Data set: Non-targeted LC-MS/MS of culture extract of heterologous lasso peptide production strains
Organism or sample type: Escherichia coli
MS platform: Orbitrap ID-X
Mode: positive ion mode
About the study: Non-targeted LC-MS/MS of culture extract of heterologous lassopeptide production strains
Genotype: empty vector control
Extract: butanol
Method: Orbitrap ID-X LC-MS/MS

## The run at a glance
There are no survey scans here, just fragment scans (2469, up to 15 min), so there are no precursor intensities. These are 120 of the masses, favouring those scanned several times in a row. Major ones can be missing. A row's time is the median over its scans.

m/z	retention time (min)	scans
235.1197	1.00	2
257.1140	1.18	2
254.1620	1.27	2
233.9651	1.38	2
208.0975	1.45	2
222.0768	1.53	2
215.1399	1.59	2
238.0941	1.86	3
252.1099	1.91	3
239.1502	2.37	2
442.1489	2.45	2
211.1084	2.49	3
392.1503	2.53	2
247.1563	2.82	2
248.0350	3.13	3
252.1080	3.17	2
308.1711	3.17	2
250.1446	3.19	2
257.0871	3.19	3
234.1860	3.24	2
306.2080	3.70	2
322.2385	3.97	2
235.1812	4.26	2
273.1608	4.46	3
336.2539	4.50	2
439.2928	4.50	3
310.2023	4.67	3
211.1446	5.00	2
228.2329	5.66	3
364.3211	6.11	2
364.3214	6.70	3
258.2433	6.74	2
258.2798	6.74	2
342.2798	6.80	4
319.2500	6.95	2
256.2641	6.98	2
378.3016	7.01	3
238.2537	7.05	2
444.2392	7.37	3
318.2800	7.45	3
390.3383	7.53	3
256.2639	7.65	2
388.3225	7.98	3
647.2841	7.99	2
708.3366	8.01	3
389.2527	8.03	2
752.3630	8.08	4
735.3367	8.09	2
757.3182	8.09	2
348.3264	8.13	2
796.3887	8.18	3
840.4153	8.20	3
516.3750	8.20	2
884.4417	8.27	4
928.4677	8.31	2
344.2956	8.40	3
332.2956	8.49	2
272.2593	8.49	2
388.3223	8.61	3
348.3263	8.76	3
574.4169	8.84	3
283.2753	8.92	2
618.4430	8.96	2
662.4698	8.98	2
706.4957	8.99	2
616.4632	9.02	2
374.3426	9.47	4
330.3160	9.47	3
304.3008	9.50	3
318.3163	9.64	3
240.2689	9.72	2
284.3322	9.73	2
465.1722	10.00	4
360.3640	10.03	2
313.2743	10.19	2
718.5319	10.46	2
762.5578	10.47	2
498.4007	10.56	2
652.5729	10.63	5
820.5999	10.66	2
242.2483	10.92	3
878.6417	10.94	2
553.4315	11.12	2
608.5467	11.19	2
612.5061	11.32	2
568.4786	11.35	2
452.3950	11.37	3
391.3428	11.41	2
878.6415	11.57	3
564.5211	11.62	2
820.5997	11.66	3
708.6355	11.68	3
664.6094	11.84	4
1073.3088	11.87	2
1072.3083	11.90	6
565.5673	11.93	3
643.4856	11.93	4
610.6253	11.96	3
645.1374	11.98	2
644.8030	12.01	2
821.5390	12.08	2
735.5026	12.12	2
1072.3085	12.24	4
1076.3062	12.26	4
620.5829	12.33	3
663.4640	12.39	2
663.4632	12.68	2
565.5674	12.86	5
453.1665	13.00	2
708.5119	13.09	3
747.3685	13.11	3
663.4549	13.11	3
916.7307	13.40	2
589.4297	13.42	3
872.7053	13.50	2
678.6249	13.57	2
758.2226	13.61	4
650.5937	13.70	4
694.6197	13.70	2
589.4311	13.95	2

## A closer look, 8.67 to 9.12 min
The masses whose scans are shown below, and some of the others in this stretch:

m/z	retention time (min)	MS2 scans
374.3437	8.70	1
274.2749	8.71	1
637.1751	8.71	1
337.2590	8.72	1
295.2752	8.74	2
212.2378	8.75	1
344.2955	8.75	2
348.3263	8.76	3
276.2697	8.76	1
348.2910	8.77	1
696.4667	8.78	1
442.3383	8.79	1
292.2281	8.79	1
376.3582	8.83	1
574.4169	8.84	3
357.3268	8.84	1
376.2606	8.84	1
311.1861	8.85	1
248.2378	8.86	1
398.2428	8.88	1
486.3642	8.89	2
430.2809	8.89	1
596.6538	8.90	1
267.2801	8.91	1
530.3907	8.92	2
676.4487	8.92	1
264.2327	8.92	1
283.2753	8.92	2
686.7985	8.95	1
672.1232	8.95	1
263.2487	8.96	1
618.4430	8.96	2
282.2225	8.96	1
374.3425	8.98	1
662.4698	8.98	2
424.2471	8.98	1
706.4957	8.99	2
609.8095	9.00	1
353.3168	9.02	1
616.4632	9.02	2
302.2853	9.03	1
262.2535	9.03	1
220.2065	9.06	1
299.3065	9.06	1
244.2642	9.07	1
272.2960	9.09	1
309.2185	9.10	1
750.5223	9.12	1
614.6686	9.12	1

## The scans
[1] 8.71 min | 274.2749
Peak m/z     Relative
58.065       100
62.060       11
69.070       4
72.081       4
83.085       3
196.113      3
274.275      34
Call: C16H36NO2+; most likely C16H35NO2 as [M+H]+. No structure assigned.
Peaks:
  m/z 274.275 C16H36NO2+ precursor
  m/z 62.060 C2H8NO+
  m/z 58.065 C3H8N+
Candidates for C16H35NO2 [M+H]+, with the chance of each:
  2-hydroxy-N,N-dimethyltetradecan-1-amine oxide, CCCCCCCCCCCCC(O)C[N+](C)(C)[O-]: 6%
  14-hydroxy-N,N-dimethyltetradecan-1-amine oxide, C[N+](C)([O-])CCCCCCCCCCCCCCO: 6%
  not listed: 88%

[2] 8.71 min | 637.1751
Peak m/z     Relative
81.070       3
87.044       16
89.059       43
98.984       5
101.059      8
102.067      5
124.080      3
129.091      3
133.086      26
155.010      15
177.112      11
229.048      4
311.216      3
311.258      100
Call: Best ion formula, uncertain: C27H34NaO16+.
Peaks:
  m/z 177.112 C8H17O4+
  m/z 133.086 C6H13O3+
  m/z 101.059 C5H9O2+
  m/z 89.059 C4H9O2+
  m/z 87.044 C4H7O2+

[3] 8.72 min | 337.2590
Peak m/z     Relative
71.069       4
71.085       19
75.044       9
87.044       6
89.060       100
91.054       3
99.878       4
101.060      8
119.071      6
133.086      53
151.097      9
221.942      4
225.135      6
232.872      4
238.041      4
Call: C17H37O6+; most likely C17H36O6 as [M+H]+. No structure assigned. Likely class: Glycerolipids.
Peaks:
  m/z 151.097 C6H15O4+ loss of C11H22O2
  m/z 133.086 C6H13O3+
  m/z 119.071 C5H11O3+
  m/z 101.060 C5H9O2+
  m/z 89.060 C4H9O2+
  m/z 87.044 C4H7O2+
  m/z 75.044 C3H7O2+
  m/z 71.085 C5H11+
Candidates for C17H36O6 [M+H]+, with the chance of each:
  CCCCC(CC)COCC(O)COCCOCCOCCO (in silico): 12%
  CCCCCCCCOCC(O)COCCOCCOCCO (in silico): 6%
  not listed: 82%

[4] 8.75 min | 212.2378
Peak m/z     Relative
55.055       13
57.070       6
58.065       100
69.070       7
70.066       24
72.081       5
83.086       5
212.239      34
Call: Ion formula C14H30N+; adduct and structure open.
Peaks:
  m/z 212.239 C14H30N+ precursor
  m/z 83.086 C6H11+ loss of C8H19N
  m/z 72.081 C4H10N+ loss of C10H20
  m/z 70.066 C4H8N+ loss of C10H22
  m/z 69.070 C5H9+ loss of C9H21N
  m/z 58.065 C3H8N+ loss of C11H22
  m/z 57.070 C4H9+ loss of C10H21N
  m/z 55.055 C4H7+ loss of C10H23N

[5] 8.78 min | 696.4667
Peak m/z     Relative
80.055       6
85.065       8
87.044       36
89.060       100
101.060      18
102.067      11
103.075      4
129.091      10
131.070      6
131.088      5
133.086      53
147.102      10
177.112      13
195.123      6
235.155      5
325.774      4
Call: Small ions: 147.102 C7H15O3+, 133.086 C6H13O3+, 131.070 C6H11O3+, 129.091 C7H13O2+, 101.060 C5H9O2+, 89.060 C4H9O2+, 87.044 C4H7O2+, 85.065 C5H9O+. Often a marker: 133.086 (polyethylene glycol unit), 89.060 (polyethylene glycol unit); isomers are possible. Tentative formulas, best first: C36H67NNaO10+, score 0.18.

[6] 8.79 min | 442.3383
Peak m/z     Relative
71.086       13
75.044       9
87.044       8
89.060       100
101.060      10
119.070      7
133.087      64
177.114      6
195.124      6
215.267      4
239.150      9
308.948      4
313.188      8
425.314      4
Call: C21H48NO8+; most likely C21H44O8 as [M+NH4]+. No structure assigned.
Peaks:
  m/z 119.070 C5H11O3+
  m/z 101.060 C5H9O2+
  m/z 89.060 C4H9O2+
  m/z 87.044 C4H7O2+
  m/z 75.044 C3H7O2+
  m/z 71.086 C5H11+
Candidates for C21H44O8 [M+NH4]+, with the chance of each:
  CCCCC(CC)COCC(O)COCCOCCOCCOCCOCCO (in silico): 15%
  CCCCCCCCOCC(O)COCCOCCOCCOCCOCCO (in silico): 4%
  not listed: 81%

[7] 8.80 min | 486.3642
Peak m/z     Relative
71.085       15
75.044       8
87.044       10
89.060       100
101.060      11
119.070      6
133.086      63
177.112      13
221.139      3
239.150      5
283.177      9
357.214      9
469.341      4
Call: C23H52NO9+; most likely C23H48O9 as [M+NH4]+. No structure assigned.
Peaks:
  m/z 177.112 C8H17O4+
  m/z 133.086 C6H13O3+
  m/z 119.070 C5H11O3+
  m/z 101.060 C5H9O2+
  m/z 89.060 C4H9O2+
  m/z 87.044 C4H7O2+
  m/z 75.044 C3H7O2+
  m/z 71.085 C5H11+
Candidates for C23H48O9 [M+NH4]+, with the chance of each:
  CCCCC(CC)COCC(O)COCCOCCOCCOCCOCCOCCO (in silico): 16%
  CCCCCCCCOCC(O)COCCOCCOCCOCCOCCOCCO (in silico): 4%
  not listed: 80%

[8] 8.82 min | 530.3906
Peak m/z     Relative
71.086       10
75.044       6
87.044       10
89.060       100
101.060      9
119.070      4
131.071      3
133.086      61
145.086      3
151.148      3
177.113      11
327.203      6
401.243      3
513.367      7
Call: C25H56NO10+; most likely C25H52O10 as [M+NH4]+. No structure assigned.
Peaks:
  m/z 177.113 C8H17O4+
  m/z 133.086 C6H13O3+
  m/z 119.070 C5H11O3+
  m/z 101.060 C5H9O2+
  m/z 89.060 C4H9O2+
  m/z 87.044 C4H7O2+
  m/z 75.044 C3H7O2+
  m/z 71.086 C5H11+
Candidates for C25H52O10 [M+NH4]+, with the chance of each:
  CCCCCCCCOCC(O)COCCOCCOCCOCCOCCOCCOCCO (in silico): 6%
  CCCCC(CC)COCC(O)COCCOCCOCCOCCOCCOCCOCCO (in silico): 4%
  not listed: 90%

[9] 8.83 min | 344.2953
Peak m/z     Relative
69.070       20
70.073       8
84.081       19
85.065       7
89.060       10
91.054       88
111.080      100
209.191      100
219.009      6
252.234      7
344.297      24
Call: C23H38NO+; most likely C23H38NO as [M]+. No structure assigned. Likely class: Benzene and substituted derivatives.
Peaks:
  m/z 344.297 C23H38NO+ precursor
  m/z 209.191 C14H25O+ loss of C9H13N
  m/z 111.080 C7H11O+
  m/z 91.054 C7H7+
  m/z 85.065 C5H9O+
  m/z 84.081 C5H10N+
  m/z 69.070 C5H9+

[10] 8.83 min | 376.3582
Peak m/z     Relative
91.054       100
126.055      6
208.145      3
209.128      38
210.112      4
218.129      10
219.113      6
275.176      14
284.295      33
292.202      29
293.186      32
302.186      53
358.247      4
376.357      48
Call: Ion formula C25H46NO+; adduct and structure open.

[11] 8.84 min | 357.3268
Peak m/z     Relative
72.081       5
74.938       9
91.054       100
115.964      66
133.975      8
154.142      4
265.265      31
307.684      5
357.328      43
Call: Best ion formula, uncertain: C24H41N2+.
Peaks:
  m/z 357.328 C24H41N2+ precursor
  m/z 265.265 C17H33N2+ loss of C7H8
  m/z 91.054 C7H7+
  m/z 72.081 C4H10N+

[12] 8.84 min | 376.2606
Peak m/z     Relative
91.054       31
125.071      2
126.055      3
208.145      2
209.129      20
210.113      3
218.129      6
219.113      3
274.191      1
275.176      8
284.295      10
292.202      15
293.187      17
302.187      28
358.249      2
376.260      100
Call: Tentatively CC(C)(C)C(=O)Nc1cc(NC(=O)C(C)(C)C)cc(NC(=O)C(C)(C)C)c1 (C21H33N3O3, [M+H]+).
Peaks:
  m/z 376.260 C21H34N3O3+ precursor
  m/z 358.249 C21H32N3O2+ loss of H2O
  m/z 302.187 C17H24N3O2+ loss of C4H10O
  m/z 293.187 C16H25N2O3+ loss of C5H9N
  m/z 292.202 C16H26N3O2+ loss of C5H8O
  m/z 275.176 C16H23N2O2+ loss of C5H11NO
  m/z 219.113 C12H15N2O2+ loss of C9H19NO
  m/z 218.129 C12H16N3O+ loss of C9H18O2
  m/z 210.113 C11H16NO3+ loss of C10H18N2
  m/z 209.129 C11H17N2O2+ loss of C10H17NO
  m/z 208.145 C11H18N3O+ loss of C10H16O2
  m/z 126.055 C6H8NO2+
  m/z 125.071 C6H9N2O+
  m/z 91.054 C7H7+
Candidates for C21H33N3O3 [M+H]+, with the chance of each:
  CC(C)(C)C(=O)Nc1cc(NC(=O)C(C)(C)C)cc(NC(=O)C(C)(C)C)c1: 52%
  N-[3,5-bis(2-methylbutanoylamino)phenyl]-2-methylbutanamide, CCC(C)C(=O)Nc1cc(NC(=O)C(C)CC)cc(NC(=O)C(C)CC)c1: 6%
  N-[3,5-bis(3-methylbutanoylamino)phenyl]-3-methylbutanamide, CC(C)CC(=O)Nc1cc(NC(=O)CC(C)C)cc(NC(=O)CC(C)C)c1: 3%
  not listed: 39%

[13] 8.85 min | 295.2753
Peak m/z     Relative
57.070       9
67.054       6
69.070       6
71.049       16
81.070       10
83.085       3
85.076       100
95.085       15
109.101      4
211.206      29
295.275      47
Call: Ion formula C18H35N2O+; adduct and structure open.
Peaks:
  m/z 295.275 C18H35N2O+ precursor
  m/z 211.206 C14H27O+ loss of C4H8N2
  m/z 95.085 C7H11+
  m/z 85.076 C4H9N2+
  m/z 81.070 C6H9+
  m/z 71.049 C4H7O+
  m/z 69.070 C5H9+
  m/z 67.054 C5H7+
  m/z 57.070 C4H9+

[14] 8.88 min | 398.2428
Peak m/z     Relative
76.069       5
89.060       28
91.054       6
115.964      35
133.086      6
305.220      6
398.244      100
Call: Appears at about the same time as scan 12, and the two masses fit one molecule, C21H33N3O3, as [M+H]+ there and [M+Na]+ here. That would make the ion C21H33N3NaO3+.
Peaks:
  m/z 398.244 C21H33N3NaO3+ precursor
  m/z 305.220 C16H30N2NaO2+ loss of C5H3NO
  m/z 91.054 C7H7+

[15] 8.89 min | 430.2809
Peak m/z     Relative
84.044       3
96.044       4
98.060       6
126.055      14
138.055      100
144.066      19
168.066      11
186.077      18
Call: Ion formula C22H40NO7+; adduct and structure open.
Peaks:
  m/z 186.077 C8H12NO4+
  m/z 168.066 C8H10NO3+
  m/z 144.066 C6H10NO3+
  m/z 138.055 C7H8NO2+
  m/z 126.055 C6H8NO2+
  m/z 98.060 C5H8NO+
  m/z 96.044 C5H6NO+
Candidates for C22H41NO8 [M+H-H2O]+, with the chance of each:
  CCCCCCCCCCCC(O)CC(=O)OC1C(O)C(CO)OC(O)C1NC(C)=O: 9%
  not listed: 91%

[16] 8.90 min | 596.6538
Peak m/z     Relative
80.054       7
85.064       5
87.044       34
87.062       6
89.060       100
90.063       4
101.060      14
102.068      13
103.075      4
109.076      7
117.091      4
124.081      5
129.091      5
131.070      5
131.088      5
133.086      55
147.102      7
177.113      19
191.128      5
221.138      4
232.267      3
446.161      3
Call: Small ions: 147.102 C7H15O3+, 133.086 C6H13O3+, 131.070 C6H11O3+, 109.076 C6H9N2+, 101.060 C5H9O2+, 89.060 C4H9O2+, 87.044 C4H7O2+, 85.064 C5H9O+. Often a marker: 133.086 (polyethylene glycol unit), 89.060 (polyethylene glycol unit); isomers are possible.

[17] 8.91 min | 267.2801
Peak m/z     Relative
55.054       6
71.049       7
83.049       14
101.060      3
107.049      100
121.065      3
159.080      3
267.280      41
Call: Best ion formula, uncertain: C17H35N2+. The call may need more than this one scan. Some main peaks are unassigned, so the spectrum may be mixed.

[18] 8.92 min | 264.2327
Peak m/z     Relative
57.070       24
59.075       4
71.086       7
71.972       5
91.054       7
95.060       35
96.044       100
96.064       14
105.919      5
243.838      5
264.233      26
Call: Ion formula C17H30NO+; adduct and structure open.
Peaks:
  m/z 264.233 C17H30NO+ precursor
  m/z 96.044 C5H6NO+ loss of C12H24
  m/z 91.054 C7H7+ loss of C10H23NO
  m/z 71.086 C5H11+ loss of C12H19NO
  m/z 57.070 C4H9+
Candidates, with the chance of each:
  1-dodecylpyridin-1-ium-3-ol, CCCCCCCCCCCC[n+]1cccc(O)c1 as [M]+: 48%
  2-dodecoxypyridine, CCCCCCCCCCCCOc1ccccn1 as [M+H]+: 12%
  1-dodecylpyridin-2-one, CCCCCCCCCCCCn1ccccc1=O as [M+H]+: 4%
  4-dodecoxypyridine, CCCCCCCCCCCCOc1ccncc1 as [M+H]+: 3%
  not listed: 33%

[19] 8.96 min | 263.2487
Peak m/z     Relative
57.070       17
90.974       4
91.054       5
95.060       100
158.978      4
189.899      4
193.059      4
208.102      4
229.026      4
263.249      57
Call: Ion formula C17H31N2+; adduct and structure open.
Peaks:
  m/z 263.249 C17H31N2+ precursor
  m/z 95.060 C5H7N2+ loss of C12H24
  m/z 91.054 C7H7+ loss of C10H24N2
  m/z 57.070 C4H9+
Candidates, with the chance of each:
  1-dodecyl-3-ethenylimidazol-1-ium, C=Cn1cc[n+](CCCCCCCCCCCC)c1 as [M]+: 9%
  1-dodecylpyridin-4(1H)-imine, CCCCCCCCCCCCn1ccc(=N)cc1 as [M+H]+: 4%
  N-dodecylpyridin-2-amine, CCCCCCCCCCCCNc1ccccn1 as [M+H]+: 4%
  not listed: 83%

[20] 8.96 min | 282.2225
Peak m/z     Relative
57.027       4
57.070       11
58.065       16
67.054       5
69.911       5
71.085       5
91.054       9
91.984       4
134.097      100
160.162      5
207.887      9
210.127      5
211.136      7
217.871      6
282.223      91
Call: C20H28N+; most likely C20H27N as [M+H]+. No structure assigned.
Peaks:
  m/z 282.223 C20H28N+ precursor
  m/z 210.127 C15H16N+ loss of C5H12
  m/z 134.097 C9H12N+ loss of C11H16
  m/z 91.054 C7H7+ loss of C13H21N
  m/z 71.085 C5H11+
  m/z 67.054 C5H7+
  m/z 58.065 C3H8N+
  m/z 57.070 C4H9+

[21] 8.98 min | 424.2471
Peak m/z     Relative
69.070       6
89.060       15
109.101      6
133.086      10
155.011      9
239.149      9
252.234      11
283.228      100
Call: [M+H]+ of LPE 14:1, C19H38NO7P (rule-based lipid annotation). The chain is known only by its carbons and double bonds.
Peaks:
  m/z 155.011 C3H8O5P+
  m/z 133.086 C6H13O3+
  m/z 109.101 C8H13+
  m/z 89.060 C4H9O2+
  m/z 69.070 C5H9+

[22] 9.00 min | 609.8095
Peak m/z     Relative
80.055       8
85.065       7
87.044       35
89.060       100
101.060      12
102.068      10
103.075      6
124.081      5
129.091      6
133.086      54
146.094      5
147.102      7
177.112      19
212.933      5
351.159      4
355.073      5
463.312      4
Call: Small ions: 147.102 C7H15O3+, 133.086 C6H13O3+, 129.091 C7H13O2+, 103.075 C5H11O2+, 101.060 C5H9O2+, 89.060 C4H9O2+, 87.044 C4H7O2+, 85.065 C5H9O+. Often a marker: 133.086 (polyethylene glycol unit), 89.060 (polyethylene glycol unit); isomers are possible.

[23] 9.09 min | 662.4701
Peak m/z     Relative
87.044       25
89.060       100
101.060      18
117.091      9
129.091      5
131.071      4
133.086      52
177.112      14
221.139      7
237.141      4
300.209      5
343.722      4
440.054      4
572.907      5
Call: C31H68NO13+; most likely C31H64O13 as [M+NH4]+. No structure assigned.
Peaks:
  m/z 221.139 C10H21O5+
  m/z 177.112 C8H17O4+
  m/z 133.086 C6H13O3+
  m/z 131.071 C6H11O3+
  m/z 129.091 C7H13O2+
  m/z 117.091 C6H13O2+
  m/z 101.060 C5H9O2+
  m/z 89.060 C4H9O2+
  m/z 87.044 C4H7O2+
Candidates for C31H64O13 [M+NH4]+, with the chance of each:
  CCCCCCCOCCOCCOCCOCCOCCOCCOCCOCCOCCOCCOCCOCCO: 19%
  CC(CO)OCC(C)OCC(C)OCC(C)OCC(C)OCC(C)OCC(C)OCCOCCOCCOCCOCCO (in silico): 7%
  not listed: 74%

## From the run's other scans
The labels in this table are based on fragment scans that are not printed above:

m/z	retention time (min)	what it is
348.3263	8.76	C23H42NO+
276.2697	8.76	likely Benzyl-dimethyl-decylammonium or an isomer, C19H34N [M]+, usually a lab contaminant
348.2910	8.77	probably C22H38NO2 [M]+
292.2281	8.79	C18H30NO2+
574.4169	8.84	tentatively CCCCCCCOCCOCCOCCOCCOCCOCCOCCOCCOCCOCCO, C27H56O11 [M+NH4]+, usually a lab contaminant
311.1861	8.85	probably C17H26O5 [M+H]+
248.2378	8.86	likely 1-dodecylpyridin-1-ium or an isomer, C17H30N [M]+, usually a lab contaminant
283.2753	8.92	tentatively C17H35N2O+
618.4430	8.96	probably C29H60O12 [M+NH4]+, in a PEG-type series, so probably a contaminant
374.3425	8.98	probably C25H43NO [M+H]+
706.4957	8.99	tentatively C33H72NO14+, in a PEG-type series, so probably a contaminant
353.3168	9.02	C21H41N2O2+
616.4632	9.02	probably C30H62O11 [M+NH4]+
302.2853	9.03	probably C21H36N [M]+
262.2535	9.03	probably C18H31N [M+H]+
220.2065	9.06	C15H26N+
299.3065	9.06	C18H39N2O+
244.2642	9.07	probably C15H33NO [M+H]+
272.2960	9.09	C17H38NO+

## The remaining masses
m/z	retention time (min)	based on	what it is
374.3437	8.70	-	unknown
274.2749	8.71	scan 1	probably C16H35NO2 [M+H]+
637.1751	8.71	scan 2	tentatively C27H34NaO16+
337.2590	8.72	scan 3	probably C17H36O6 [M+H]+
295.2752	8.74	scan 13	C18H35N2O+
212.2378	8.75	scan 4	C14H30N+
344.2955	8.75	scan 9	probably C23H38NO [M]+
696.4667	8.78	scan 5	unknown
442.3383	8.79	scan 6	probably C21H44O8 [M+NH4]+, in a PEG-type series, so probably a contaminant
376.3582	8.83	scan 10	probably C25H46NO+
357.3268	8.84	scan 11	tentatively C24H41N2+
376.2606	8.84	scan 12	tentatively CC(C)(C)C(=O)Nc1cc(NC(=O)C(C)(C)C)cc(NC(=O)C(C)(C)C)c1, C21H33N3O3 [M+H]+, usually a lab contaminant
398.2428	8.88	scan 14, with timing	probably [M+Na]+ of the molecule that gives 376.2606 (C21H33N3O3), usually a lab contaminant
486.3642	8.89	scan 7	probably C23H48O9 [M+NH4]+, in a PEG-type series, so probably a contaminant
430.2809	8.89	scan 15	C22H40NO7+
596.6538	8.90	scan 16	unknown
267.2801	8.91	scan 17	tentatively C17H35N2+ (the spectrum may be mixed)
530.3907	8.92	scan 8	probably C25H52O10 [M+NH4]+, in a PEG-type series, so probably a contaminant
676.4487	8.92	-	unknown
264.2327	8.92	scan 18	C17H30NO+
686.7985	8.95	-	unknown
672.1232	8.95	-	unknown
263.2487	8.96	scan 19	C17H31N2+
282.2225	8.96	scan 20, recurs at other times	probably C20H27N [M+H]+ (perhaps background, or a peak's tail)
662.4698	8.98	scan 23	probably C31H64O13 [M+NH4]+, in a PEG-type series, so probably a contaminant
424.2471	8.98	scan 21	LPE 14:1, C19H38NO7P [M+H]+
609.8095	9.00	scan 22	unknown
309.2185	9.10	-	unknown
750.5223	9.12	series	likely a PEG-type polymer or detergent, one of a series 44.026 Da apart in neutral mass
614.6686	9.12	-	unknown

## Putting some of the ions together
- At 8.84 min, 2 masses probably come from one molecule, tentatively CC(C)(C)C(=O)Nc1cc(NC(=O)C(C)(C)C)cc(NC(=O)C(C)(C)C)c1 (C21H33N3O3), usually a lab contaminant: 376.2606 [M+H]+ and 398.2428 [M+Na]+.